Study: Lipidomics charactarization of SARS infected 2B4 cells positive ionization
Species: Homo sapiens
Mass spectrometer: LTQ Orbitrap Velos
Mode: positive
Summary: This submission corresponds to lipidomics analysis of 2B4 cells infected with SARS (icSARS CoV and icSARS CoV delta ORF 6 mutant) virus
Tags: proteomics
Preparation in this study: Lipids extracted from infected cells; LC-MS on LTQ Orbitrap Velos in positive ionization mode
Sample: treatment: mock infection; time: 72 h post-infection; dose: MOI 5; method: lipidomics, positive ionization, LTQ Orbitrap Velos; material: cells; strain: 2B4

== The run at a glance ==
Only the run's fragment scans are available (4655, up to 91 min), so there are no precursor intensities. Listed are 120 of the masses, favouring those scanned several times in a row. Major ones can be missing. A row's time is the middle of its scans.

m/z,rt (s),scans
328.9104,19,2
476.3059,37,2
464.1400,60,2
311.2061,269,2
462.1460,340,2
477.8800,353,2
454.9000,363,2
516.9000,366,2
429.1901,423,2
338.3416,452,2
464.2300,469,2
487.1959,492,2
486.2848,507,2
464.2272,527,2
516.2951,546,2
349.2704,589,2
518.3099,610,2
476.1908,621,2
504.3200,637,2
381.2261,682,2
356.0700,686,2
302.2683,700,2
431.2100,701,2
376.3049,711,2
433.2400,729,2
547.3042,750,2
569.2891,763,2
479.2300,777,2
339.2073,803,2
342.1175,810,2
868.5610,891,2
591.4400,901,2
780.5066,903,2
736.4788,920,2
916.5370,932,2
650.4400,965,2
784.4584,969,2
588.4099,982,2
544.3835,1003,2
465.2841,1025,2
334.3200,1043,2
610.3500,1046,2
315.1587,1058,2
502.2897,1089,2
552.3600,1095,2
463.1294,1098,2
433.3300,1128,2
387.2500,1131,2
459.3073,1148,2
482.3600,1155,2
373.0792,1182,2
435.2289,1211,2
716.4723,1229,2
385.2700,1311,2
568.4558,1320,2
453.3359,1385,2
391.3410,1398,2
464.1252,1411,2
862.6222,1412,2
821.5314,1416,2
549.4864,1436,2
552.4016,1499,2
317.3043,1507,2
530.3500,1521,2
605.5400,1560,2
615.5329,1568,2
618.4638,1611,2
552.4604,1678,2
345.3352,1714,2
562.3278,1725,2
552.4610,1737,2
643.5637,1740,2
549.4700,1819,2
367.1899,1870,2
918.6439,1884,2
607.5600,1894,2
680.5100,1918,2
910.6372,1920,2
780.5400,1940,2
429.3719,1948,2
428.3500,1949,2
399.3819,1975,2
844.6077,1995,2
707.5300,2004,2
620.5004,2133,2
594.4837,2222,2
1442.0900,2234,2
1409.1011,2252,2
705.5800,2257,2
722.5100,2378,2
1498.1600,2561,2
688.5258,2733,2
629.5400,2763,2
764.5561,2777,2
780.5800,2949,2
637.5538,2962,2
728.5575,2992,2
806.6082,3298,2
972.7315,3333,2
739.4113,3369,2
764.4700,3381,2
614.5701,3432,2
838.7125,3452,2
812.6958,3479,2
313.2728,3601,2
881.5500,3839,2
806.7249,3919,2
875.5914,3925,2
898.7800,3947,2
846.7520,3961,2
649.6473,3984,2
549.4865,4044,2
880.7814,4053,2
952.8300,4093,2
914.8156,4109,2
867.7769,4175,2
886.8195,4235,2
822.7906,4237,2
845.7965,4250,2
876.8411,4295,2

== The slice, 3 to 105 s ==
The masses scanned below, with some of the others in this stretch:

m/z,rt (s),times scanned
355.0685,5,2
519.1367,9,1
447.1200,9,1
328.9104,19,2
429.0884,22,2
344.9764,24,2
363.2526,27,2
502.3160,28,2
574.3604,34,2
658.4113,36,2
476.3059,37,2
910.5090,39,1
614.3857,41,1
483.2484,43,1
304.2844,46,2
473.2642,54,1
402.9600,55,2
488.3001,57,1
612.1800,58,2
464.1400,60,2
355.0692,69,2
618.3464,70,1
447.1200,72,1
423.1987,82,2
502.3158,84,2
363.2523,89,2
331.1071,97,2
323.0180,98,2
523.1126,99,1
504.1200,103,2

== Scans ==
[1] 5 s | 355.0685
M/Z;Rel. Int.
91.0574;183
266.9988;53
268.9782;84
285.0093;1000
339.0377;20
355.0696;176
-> Likely siloxane background ion.

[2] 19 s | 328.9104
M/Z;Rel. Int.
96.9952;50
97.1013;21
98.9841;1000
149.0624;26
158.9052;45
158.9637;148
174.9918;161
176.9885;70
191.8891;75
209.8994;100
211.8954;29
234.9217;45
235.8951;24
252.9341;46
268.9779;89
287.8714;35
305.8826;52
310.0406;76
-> Likely inorganic or metal-containing ion.

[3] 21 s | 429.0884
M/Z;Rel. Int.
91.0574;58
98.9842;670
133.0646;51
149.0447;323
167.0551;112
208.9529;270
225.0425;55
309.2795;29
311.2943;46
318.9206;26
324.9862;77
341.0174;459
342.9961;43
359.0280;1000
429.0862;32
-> Likely siloxane background ion.

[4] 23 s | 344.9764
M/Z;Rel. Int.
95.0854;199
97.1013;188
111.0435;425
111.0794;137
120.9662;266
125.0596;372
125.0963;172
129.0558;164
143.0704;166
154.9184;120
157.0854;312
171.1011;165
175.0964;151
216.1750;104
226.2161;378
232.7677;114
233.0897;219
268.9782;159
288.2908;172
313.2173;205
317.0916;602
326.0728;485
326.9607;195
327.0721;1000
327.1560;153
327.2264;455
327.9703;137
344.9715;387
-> Low-mass fragments fit 143.0704 C7H11O3+, 125.0963 C8H13O+, 97.1013 C7H13+, 95.0854 C7H11+.

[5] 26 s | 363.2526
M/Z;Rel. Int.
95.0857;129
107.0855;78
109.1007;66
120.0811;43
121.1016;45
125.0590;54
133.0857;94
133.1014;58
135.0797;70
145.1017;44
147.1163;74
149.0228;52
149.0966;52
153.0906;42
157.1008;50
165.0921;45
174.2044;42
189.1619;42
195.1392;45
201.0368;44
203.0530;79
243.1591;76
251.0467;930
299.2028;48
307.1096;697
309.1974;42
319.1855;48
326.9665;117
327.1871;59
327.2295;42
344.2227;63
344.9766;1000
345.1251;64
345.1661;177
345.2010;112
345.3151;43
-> Best ion formula, uncertain: C22H35O4+. A better scan would help confirm this.

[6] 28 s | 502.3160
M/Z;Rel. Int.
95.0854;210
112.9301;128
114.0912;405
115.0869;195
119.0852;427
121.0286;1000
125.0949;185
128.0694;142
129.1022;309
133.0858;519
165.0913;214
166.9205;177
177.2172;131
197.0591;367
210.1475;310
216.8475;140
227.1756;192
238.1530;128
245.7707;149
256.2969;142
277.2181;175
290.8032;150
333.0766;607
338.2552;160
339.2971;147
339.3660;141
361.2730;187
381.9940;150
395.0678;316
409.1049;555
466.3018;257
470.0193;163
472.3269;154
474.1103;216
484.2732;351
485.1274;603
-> Best ion formula, uncertain: C29H44NO6+. A better scan would help confirm this.

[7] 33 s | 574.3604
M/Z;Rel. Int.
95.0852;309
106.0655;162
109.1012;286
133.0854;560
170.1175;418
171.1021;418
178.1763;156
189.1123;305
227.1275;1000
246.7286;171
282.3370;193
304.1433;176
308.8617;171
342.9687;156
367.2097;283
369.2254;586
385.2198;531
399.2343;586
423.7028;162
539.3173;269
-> Low-mass fragments fit 171.1021 C9H15O3+, 170.1175 C9H16NO2+, 109.1012 C8H13+, 106.0655 C7H8N+, 95.0852 C7H11+.

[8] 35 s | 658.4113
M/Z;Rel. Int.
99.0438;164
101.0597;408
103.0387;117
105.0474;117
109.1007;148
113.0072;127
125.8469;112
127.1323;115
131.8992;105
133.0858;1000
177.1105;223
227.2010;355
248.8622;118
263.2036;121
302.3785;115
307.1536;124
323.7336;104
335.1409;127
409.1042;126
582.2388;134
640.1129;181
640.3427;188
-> Low-mass fragments fit 109.1007 C8H13+, 103.0387 C4H7O3+, 101.0597 C5H9O2+.

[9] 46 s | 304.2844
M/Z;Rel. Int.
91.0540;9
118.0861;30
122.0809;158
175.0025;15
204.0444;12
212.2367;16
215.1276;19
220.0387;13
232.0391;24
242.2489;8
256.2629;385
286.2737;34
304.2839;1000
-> [M+H]+ of C17H37NO3; a weak lead is N,N-bis(2-hydroxyethyl)tridecan-1-amine oxide, CCCCCCCCCCCCC[N+]([O-])(CCO)CCO or something close to it. Likely class: Organonitrogen compounds.
Annotated peaks: 118.0861: C5H12NO2+; 122.0809: C4H12NO3+; 212.2367: C14H30N+ (loss of C3H8O3); 256.2629: C16H34NO+ (loss of CH4O2); 286.2737: C17H36NO2+ (loss of H2O); 304.2839: precursor
Candidates for C17H37NO3 [M+H]+, with the chance of each: N,N-bis(2-hydroxyethyl)tridecan-1-amine oxide, CCCCCCCCCCCCC[N+]([O-])(CCO)CCO (0.39); none of these (0.61)

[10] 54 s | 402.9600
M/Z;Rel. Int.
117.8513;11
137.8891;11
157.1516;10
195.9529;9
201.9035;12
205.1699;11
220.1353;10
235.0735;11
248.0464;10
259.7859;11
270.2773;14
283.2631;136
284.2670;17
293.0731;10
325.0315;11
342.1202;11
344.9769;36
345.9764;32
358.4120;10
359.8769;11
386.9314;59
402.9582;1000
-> Likely inorganic or metal-containing ion. A better scan would help confirm this.

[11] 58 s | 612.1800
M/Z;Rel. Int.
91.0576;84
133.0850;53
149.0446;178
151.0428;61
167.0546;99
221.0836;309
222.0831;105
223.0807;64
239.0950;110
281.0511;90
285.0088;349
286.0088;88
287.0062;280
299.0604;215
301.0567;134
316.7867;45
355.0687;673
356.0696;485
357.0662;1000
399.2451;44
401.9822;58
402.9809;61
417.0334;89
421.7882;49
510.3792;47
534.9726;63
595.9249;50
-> Likely siloxane background ion. A better scan would help confirm this.

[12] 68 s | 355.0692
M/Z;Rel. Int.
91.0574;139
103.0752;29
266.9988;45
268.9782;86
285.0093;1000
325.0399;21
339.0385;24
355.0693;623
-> Likely siloxane background ion.

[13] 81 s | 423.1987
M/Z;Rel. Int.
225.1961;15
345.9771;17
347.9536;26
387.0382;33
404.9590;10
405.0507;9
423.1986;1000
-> Best ion formula, uncertain: C20H32NaO8+. This ion alone may not settle the call.

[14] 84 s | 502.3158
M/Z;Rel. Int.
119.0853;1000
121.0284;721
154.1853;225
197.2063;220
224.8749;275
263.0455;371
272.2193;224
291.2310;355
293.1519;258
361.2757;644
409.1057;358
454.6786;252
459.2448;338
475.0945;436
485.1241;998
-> Best ion formula, uncertain: C29H44NO6+. A better scan would help confirm this.

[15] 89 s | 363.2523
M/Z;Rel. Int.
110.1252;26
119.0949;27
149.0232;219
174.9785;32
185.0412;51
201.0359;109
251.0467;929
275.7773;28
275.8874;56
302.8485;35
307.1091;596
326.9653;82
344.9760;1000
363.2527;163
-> Best ion formula, uncertain: C22H35O4+. Some main peaks are unassigned, so the spectrum may be mixed.

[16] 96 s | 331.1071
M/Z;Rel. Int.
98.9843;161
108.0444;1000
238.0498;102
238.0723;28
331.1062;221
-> Ion C20H15N2O3+, likely [M+H]+ of C20H14N2O3; structure open.
Annotated peaks: 108.0444: C6H6NO+; 238.0498: C14H8NO3+ (loss of C6H7N); 331.1062: precursor

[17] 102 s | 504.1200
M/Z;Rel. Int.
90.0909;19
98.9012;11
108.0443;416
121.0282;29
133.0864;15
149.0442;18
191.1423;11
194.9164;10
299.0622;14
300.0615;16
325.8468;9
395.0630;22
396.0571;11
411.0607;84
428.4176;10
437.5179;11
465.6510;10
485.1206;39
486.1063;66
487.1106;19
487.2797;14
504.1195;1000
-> Formula C16H16F3N9O7 ([M+H]+), rings plus double bonds: 12. No structure assigned.
Annotated peaks: 90.0909: C4H12NO+; 108.0443: C6H6NO+; 121.0282: C7H5O2+; 149.0442: C5H9O5+; 486.1063: C16H15F3N9O6+ (loss of H2O); 504.1195: precursor

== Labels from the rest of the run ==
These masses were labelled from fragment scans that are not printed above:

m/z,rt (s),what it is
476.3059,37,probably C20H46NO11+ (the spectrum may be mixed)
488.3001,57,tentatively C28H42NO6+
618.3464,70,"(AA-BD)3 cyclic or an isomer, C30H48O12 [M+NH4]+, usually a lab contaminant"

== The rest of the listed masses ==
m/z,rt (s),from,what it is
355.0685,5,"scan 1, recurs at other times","probably a siloxane background ion (perhaps background, or a peak's tail)"
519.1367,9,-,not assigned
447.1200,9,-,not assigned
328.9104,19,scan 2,probably an inorganic or metal-containing ion
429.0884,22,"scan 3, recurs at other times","probably a siloxane background ion (perhaps background, or a peak's tail)"
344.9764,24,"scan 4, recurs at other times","not assigned (perhaps background, or a peak's tail)"
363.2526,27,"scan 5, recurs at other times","tentatively C22H35O4+ (perhaps background, or a peak's tail)"
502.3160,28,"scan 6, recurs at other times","tentatively C29H44NO6+ (perhaps background, or a peak's tail)"
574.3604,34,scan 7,not assigned
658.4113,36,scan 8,not assigned
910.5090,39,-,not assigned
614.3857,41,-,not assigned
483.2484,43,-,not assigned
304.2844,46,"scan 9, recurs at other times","tentatively N,N-bis(2-hydroxyethyl)tridecan-1-amine oxide or an isomer, C17H37NO3 [M+H]+, usually a lab contaminant (perhaps background, or a peak's tail)"
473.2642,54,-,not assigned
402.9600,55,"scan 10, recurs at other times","probably an inorganic or metal-containing ion (perhaps background, or a peak's tail)"
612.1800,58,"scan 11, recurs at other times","probably a siloxane background ion (perhaps background, or a peak's tail)"
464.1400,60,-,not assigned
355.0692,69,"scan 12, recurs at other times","probably a siloxane background ion (perhaps background, or a peak's tail)"
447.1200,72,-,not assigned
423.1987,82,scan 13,tentatively C20H32NaO8+
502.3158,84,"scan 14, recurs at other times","tentatively C29H44NO6+ (perhaps background, or a peak's tail)"
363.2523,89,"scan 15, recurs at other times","tentatively C22H35O4+ (the spectrum may be mixed) (perhaps background, or a peak's tail)"
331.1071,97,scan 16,probably C20H14N2O3 [M+H]+
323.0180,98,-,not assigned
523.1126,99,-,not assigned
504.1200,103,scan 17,probably C16H16F3N9O7 [M+H]+